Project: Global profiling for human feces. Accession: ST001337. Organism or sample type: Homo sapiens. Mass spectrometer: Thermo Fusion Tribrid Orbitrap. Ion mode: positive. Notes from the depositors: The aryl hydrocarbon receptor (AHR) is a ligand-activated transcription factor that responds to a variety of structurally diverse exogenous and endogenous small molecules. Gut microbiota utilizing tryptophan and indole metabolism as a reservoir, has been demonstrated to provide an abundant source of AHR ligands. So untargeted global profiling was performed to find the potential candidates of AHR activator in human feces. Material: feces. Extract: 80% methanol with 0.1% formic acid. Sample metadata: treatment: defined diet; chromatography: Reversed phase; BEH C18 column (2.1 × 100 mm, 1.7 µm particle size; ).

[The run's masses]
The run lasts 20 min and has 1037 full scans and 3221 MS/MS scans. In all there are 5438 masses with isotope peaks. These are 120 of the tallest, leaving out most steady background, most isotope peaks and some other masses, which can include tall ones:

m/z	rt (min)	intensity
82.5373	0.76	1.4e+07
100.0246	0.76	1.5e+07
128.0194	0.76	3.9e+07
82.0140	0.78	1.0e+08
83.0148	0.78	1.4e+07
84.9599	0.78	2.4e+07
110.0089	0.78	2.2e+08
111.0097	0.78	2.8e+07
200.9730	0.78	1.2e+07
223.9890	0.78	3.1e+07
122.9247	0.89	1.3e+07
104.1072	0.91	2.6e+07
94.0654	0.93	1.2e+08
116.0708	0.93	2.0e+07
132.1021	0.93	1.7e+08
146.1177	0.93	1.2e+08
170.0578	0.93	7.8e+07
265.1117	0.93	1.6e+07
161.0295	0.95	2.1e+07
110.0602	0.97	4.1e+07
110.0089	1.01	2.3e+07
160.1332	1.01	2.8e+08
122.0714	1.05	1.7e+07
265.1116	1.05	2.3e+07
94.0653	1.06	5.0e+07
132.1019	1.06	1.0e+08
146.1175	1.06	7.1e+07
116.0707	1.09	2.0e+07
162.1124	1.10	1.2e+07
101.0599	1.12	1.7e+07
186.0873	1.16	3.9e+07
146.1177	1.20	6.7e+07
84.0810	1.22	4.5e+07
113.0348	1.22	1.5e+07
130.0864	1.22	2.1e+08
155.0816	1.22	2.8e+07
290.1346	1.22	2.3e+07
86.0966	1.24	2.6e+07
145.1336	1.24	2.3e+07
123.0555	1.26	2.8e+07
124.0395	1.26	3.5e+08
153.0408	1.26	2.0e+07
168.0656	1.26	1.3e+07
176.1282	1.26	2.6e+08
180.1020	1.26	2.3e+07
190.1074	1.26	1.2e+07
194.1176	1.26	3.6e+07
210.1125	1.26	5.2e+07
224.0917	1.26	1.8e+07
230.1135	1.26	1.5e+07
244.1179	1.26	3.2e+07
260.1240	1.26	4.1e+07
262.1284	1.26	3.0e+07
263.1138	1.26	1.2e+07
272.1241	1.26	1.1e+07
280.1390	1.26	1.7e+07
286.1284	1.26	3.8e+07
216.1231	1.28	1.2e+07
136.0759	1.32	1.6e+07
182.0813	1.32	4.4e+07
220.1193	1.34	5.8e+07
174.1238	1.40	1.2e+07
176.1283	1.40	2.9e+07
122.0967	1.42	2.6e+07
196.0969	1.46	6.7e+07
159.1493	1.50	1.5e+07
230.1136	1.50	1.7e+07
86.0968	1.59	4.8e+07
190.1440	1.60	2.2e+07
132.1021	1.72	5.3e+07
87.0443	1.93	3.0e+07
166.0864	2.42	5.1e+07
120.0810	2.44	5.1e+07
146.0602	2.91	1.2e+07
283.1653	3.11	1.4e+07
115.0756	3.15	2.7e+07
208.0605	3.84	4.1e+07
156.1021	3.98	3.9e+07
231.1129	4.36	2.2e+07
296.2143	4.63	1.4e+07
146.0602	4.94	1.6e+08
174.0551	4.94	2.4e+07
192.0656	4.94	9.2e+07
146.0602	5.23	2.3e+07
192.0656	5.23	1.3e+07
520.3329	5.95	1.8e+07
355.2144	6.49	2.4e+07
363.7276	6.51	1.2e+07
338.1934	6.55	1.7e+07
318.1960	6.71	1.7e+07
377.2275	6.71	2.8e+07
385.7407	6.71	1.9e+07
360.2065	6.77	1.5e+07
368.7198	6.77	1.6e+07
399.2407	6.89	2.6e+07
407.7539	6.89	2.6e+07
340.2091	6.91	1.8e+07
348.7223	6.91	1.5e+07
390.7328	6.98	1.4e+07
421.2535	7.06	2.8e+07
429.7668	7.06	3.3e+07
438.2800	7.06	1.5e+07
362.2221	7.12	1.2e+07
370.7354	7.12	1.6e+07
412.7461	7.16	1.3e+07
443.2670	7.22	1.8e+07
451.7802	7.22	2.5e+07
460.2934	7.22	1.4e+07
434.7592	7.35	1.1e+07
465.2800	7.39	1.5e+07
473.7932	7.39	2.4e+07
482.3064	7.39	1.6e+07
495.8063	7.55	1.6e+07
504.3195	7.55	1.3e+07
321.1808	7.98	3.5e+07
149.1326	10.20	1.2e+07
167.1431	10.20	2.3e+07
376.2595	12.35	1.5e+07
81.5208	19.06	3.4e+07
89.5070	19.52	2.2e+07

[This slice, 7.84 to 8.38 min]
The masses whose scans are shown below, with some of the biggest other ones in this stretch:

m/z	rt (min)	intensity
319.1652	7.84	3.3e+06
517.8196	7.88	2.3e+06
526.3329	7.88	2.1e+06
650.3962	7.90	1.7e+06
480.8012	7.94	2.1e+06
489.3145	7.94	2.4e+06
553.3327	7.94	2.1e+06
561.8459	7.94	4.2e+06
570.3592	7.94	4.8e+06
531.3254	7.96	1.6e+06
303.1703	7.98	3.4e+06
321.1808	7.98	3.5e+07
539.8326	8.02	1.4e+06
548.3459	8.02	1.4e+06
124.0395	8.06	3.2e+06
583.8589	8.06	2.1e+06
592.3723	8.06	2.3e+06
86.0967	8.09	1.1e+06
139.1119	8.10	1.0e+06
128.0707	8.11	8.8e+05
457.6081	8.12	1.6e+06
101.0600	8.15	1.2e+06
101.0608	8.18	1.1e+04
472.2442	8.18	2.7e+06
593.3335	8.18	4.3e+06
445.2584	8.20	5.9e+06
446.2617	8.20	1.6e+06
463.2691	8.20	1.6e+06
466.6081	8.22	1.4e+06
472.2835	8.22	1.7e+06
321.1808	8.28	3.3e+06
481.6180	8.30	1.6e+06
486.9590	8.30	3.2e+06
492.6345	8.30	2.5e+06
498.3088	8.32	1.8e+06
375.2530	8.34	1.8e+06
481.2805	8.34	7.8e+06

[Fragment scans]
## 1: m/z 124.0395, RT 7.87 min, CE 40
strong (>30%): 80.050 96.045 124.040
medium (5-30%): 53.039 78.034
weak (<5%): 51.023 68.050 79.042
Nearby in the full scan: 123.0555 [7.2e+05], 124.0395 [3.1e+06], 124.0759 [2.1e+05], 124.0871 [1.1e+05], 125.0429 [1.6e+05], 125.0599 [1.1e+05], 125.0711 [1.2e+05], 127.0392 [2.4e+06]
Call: Neutral formula C6H5NO2 ([M+H]+); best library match nicotinic acid, SMILES O=C(O)c1cccnc1. The spectrum does not separate it from Isonicotinic acid (O=C(O)c1ccncc1). Belongs to Organoheterocyclic compounds / Pyridines and derivatives.
Assigned peaks:
124.040 precursor
96.045 C5H6NO+
80.050 C5H6N+
78.034 C5H4N+
68.050 C4H6N+
53.039 C4H5+

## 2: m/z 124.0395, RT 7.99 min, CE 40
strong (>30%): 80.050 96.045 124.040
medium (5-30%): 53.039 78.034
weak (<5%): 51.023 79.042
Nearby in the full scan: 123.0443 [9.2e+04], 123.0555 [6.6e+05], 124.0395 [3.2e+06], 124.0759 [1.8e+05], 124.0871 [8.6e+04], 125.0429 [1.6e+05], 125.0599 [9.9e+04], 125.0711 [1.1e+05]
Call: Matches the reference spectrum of nicotinic acid. Formula C6H5NO2, ion [M+H]+, structure O=C(O)c1cccnc1. The isomer Isonicotinic acid (O=C(O)c1ccncc1) fits about as well. Compound class: Organoheterocyclic compounds > Pyridines and derivatives.
Assigned peaks:
124.040 precursor
96.045 C5H6NO+
80.050 C5H6N+
78.034 C5H4N+
53.039 C4H5+

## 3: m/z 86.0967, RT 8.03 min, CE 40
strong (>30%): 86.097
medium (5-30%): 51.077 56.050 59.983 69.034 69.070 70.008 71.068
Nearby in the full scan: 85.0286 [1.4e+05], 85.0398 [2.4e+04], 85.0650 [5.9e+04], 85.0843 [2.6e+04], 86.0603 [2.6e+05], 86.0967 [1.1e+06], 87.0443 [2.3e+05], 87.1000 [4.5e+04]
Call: The ion is C5H12N+. A better scan would help confirm this.

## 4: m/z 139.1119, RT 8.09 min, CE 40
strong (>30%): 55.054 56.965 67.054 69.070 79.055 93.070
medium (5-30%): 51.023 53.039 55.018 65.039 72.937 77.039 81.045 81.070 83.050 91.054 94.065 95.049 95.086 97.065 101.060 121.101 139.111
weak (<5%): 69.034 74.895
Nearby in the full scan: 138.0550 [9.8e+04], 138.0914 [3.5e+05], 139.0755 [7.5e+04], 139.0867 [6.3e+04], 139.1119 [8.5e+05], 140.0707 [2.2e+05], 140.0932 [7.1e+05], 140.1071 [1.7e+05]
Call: The ion is C9H15O+.
Assigned peaks:
139.111 precursor
121.101 C9H13+
97.065 C6H9O+
95.086 C7H11+
95.049 C6H7O+
93.070 C7H9+
91.054 C7H7+
83.050 C5H7O+
81.070 C6H9+
79.055 C6H7+
77.039 C6H5+
69.070 C5H9+
69.034 C4H5O+
67.054 C5H7+
65.039 C5H5+
55.054 C4H7+
55.018 C3H3O+
53.039 C4H5+
51.023 C4H3+

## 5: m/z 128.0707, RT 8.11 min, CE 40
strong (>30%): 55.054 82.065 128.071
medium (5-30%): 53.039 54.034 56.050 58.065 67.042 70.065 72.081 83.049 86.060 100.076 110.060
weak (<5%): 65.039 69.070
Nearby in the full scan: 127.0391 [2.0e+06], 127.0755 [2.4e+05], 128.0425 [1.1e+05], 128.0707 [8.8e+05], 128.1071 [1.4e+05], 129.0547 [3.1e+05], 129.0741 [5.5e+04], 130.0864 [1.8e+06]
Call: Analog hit: N-Methylvaline | CNC(C(=O)O)C(C)C | [M+H]+ | delta -4.0313 | -H4. Likely C6H9NO2, observed as [M+H]+. The formula is firmer than the structure.
Assigned peaks:
128.071 precursor
82.065 C5H8N+
70.065 C4H8N+
56.050 C3H6N+
55.054 C4H7+
53.039 C4H5+

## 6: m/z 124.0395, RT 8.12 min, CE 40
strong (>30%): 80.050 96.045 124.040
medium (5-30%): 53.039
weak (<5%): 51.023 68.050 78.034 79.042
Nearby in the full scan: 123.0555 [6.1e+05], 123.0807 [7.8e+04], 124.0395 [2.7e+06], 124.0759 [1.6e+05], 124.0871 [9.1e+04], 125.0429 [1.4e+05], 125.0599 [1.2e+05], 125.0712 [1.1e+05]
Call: Neutral formula C6H5NO2 ([M+H]+); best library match nicotinic acid, SMILES O=C(O)c1cccnc1. The isomer Isonicotinic acid (O=C(O)c1ccncc1) fits about as well. Belongs to Organoheterocyclic compounds / Pyridines and derivatives.
Assigned peaks:
124.040 precursor
96.045 C5H6NO+
80.050 C5H6N+
78.034 C5H4N+
68.050 C4H6N+
53.039 C4H5+

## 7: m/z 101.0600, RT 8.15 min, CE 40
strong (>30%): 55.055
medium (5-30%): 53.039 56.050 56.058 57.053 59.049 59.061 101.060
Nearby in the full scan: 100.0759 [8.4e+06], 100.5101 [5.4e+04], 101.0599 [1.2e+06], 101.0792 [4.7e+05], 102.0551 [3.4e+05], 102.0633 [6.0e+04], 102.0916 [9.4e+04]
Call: Likely formula C5H8O2 ([M+H]+, ion C5H9O2+).
Assigned peaks:
101.060 precursor
59.049 C3H7O+
55.055 C4H7+
53.039 C4H5+
Candidates for C5H8O2 [M+H]+, with the chance of each:
5-valerolactone, O=C1CCCCO1, p=44%
Gamma-Valerolactone, CC1CCC(=O)O1, p=5%
not listed, p=51%

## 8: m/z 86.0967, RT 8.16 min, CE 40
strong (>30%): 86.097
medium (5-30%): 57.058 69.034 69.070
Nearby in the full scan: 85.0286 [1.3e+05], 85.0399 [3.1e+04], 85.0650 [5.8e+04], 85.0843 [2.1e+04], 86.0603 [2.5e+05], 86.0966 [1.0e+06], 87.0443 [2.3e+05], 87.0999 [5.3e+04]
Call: [M+H]+ of C5H11N; a weak lead is Piperidine, C1CCNCC1 or something close to it.
Assigned peaks:
86.097 precursor
69.070 C5H9+
Candidates for C5H11N [M+H]+, with the chance of each:
Piperidine, C1CCNCC1, p=37%
2-Methylpyrrolidine, CC1CCCN1, p=3%
not listed, p=60%

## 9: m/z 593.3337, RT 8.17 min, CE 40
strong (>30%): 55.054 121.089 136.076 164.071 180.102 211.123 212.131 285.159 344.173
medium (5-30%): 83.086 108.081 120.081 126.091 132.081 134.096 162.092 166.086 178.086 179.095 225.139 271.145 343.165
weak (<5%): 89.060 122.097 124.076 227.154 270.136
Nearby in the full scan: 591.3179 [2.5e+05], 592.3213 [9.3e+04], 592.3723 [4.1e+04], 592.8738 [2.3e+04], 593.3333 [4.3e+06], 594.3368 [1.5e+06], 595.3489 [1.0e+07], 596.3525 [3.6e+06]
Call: Tentative composition C33H45N4O6+. The call may need more than this one scan.
Assigned peaks:
344.173 C19H24N2O4+•
343.165 C19H23N2O4+
285.159 C17H21N2O2+
271.145 C16H19N2O2+
225.139 C15H17N2+
212.131 C14H16N2+•
211.123 C14H15N2+
180.102 C10H14NO2+
179.095 C10H13NO2+•
178.086 C10H12NO2+
166.086 C9H12NO2+
164.071 C9H10NO2+
162.092 C10H12NO+
136.076 C8H10NO+
134.096 C9H12N+
132.081 C9H10N+
126.091 C7H12NO+
124.076 C7H10NO+
122.097 C8H12N+
121.089 C8H11N+•
120.081 C8H10N+
108.081 C7H10N+
83.086 C6H11+
55.054 C4H7+
Candidates for C33H44N4O6 [M+H]+, with the chance of each:
Urobilinogen, CCC1=C(C)C(Cc2[nH]c(Cc3[nH]c(CC4NC(=O)C(C)=C4CC)c(C)c3CCC(=O)O)c(CCC(=O)O)c2C)NC1=O, p=37%
CCC=C(C)C(Cc1[nH]c(C=C2N=C(CC3NC(=O)C(C)=C3CC)C(C)=C2CCC(=O)O)c(CCC(=O)O)c1C)NC=O, p=6%
not listed, p=57%

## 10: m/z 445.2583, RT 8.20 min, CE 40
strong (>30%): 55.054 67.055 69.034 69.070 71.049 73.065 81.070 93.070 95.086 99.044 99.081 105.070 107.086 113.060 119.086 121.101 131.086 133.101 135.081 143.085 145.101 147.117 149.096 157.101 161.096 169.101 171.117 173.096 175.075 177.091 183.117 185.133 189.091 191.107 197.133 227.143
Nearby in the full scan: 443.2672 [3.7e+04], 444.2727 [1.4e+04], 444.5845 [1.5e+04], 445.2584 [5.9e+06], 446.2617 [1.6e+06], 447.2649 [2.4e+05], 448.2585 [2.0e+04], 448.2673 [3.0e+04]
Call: Tentative composition C26H37O6+. A better scan would help confirm this.
Assigned peaks:
227.143 C16H19O+
197.133 C15H17+
191.107 C12H15O2+
189.091 C12H13O2+
185.133 C14H17+
183.117 C14H15+
177.091 C11H13O2+
175.075 C11H11O2+
173.096 C12H13O+
171.117 C13H15+
169.101 C13H13+
161.096 C11H13O+
157.101 C12H13+
149.096 C10H13O+
147.117 C11H15+
145.101 C11H13+
143.085 C11H11+
135.081 C9H11O+
133.101 C10H13+
131.086 C10H11+
121.101 C9H13+
119.086 C9H11+
113.060 C6H9O2+
107.086 C8H11+
105.070 C8H9+
99.081 C6H11O+
99.044 C5H7O2+
95.086 C7H11+
93.070 C7H9+
81.070 C6H9+
73.065 C4H9O+
71.049 C4H7O+
69.070 C5H9+
69.034 C4H5O+
67.055 C5H7+
55.054 C4H7+

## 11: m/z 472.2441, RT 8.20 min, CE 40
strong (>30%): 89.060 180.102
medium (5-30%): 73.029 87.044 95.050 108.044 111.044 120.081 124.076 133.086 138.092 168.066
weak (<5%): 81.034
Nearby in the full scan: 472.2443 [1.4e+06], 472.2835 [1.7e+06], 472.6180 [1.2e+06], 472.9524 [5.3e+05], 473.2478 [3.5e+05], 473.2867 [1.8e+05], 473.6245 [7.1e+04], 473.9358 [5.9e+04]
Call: Tentative formulas, best first: C25H34N3O6+ 0.13. The spectrum may be mixed.

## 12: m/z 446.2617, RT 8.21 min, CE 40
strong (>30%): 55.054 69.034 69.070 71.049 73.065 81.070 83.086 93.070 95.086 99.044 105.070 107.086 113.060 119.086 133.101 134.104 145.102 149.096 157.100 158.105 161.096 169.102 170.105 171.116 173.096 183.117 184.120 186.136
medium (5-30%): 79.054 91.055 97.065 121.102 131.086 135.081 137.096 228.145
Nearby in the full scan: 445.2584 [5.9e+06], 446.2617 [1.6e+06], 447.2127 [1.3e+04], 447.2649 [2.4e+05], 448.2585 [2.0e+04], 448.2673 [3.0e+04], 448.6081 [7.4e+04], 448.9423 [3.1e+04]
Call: No confident match or formula.

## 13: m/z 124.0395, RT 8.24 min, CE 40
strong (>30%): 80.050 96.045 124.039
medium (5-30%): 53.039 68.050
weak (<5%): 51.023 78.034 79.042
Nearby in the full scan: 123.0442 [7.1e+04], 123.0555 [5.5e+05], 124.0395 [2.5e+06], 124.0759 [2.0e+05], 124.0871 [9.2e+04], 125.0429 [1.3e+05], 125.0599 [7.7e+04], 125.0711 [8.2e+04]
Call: [M+H]+ of nicotinic acid (C6H5NO2); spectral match. O=C(O)c1cccnc1 Ambiguous: Isonicotinic acid (O=C(O)c1ccncc1) fits too. Class: Organoheterocyclic compounds / Pyridines and derivatives.
Assigned peaks:
124.039 precursor
96.045 C5H6NO+
80.050 C5H6N+
78.034 C5H4N+
68.050 C4H6N+
53.039 C4H5+

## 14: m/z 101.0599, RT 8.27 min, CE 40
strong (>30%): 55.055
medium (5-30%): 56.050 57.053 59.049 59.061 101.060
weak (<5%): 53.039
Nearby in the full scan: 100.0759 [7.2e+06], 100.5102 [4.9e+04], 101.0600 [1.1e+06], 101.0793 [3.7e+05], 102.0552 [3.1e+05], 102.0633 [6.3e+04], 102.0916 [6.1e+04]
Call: Likely formula C5H8O2 ([M+H]+, ion C5H9O2+).
Assigned peaks:
101.060 precursor
59.049 C3H7O+
55.055 C4H7+
53.039 C4H5+
Candidates for C5H8O2 [M+H]+, with the chance of each:
5-valerolactone, O=C1CCCCO1, p=44%
Gamma-Valerolactone, CC1CCC(=O)O1, p=5%
not listed, p=51%

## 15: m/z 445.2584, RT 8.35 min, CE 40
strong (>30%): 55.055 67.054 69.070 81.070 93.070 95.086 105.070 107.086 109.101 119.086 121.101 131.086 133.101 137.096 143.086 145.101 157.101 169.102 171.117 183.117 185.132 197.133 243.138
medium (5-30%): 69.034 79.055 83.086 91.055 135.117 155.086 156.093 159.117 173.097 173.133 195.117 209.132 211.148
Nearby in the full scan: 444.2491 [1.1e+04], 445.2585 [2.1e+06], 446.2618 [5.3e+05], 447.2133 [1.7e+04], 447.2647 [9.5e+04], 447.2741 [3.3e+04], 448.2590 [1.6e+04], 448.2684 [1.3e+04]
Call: Tentative composition C26H37O6+.
Assigned peaks:
243.138 C16H19O2+
211.148 C16H19+
209.132 C16H17+
197.133 C15H17+
195.117 C15H15+
185.132 C14H17+
183.117 C14H15+
173.133 C13H17+
173.097 C12H13O+
171.117 C13H15+
169.102 C13H13+
159.117 C12H15+
157.101 C12H13+
156.093 C12H12+•
155.086 C12H11+
145.101 C11H13+
143.086 C11H11+
137.096 C9H13O+
135.117 C10H15+
133.101 C10H13+
131.086 C10H11+
121.101 C9H13+
119.086 C9H11+
109.101 C8H13+
107.086 C8H11+
105.070 C8H9+
95.086 C7H11+
93.070 C7H9+
91.055 C7H7+
83.086 C6H11+
81.070 C6H9+
79.055 C6H7+
69.070 C5H9+
69.034 C4H5O+
67.054 C5H7+
55.055 C4H7+

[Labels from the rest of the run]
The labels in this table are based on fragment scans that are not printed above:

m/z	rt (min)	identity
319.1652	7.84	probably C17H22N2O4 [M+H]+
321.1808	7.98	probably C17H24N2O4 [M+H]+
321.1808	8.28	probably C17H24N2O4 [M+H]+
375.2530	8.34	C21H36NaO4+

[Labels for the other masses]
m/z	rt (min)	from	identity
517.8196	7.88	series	likely a PEG-type polymer or detergent, one of a series with steps of C2H4O
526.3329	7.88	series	likely a PEG-type polymer or detergent, one of a series with steps of C2H4O
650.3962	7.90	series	likely a PEG-type polymer or detergent, one of a series with steps of C2H4O
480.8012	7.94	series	likely a PEG-type polymer or detergent, one of a series with steps of C2H4O
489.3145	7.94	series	likely a PEG-type polymer or detergent, one of a series with steps of C2H4O
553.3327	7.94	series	likely a PEG-type polymer or detergent, one of a series with steps of C2H4O
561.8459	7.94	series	likely a PEG-type polymer or detergent, one of a series with steps of C2H4O
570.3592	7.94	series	likely a PEG-type polymer or detergent, one of a series with steps of C2H4O
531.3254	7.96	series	likely a PEG-type polymer or detergent, one of a series with steps of C2H4O
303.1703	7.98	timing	probably [M+H-H2O]+ of the molecule that gives 321.1808 (C17H24N2O4)
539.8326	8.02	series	likely a PEG-type polymer or detergent, one of a series with steps of C2H4O
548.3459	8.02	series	likely a PEG-type polymer or detergent, one of a series with steps of C2H4O
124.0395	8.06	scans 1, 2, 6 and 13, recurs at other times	putatively nicotinic acid or an isomer, C6H5NO2 [M+H]+ (perhaps background, or a peak's tail)
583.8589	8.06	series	likely a PEG-type polymer or detergent, one of a series with steps of C2H4O
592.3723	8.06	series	likely a PEG-type polymer or detergent, one of a series with steps of C2H4O
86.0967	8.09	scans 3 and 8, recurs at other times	tentatively Piperidine or an isomer, C5H11N [M+H]+ (perhaps background, or a peak's tail)
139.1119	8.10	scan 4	C9H15O+
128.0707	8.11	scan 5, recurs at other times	probably C6H9NO2 [M+H]+ (perhaps background, or a peak's tail)
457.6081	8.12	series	likely a PEG-type polymer or detergent, one of a series with steps of C2H4O
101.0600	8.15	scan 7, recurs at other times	probably C5H8O2 [M+H]+ (perhaps background, or a peak's tail)
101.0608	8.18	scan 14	probably C5H8O2 [M+H]+
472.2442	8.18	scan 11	unknown
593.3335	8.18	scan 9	tentatively C33H45N4O6+
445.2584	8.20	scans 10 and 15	tentatively C26H37O6+
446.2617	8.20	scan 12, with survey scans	probably an isotope peak of 445.2584
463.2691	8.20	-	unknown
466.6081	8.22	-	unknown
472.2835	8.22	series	likely a PEG-type polymer or detergent, one of a series with steps of C2H4O
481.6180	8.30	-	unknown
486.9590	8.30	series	likely a PEG-type polymer or detergent, one of a series with steps of C2H4O
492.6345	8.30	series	likely a PEG-type polymer or detergent, one of a series with steps of C2H4O
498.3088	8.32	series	likely a PEG-type polymer or detergent, one of a series with steps of C2H4O
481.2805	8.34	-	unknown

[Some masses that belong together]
- At 7.98 min, 2 masses probably come from one molecule, C17H24N2O4: 321.1808 [M+H]+ and 303.1703 [M+H-H2O]+.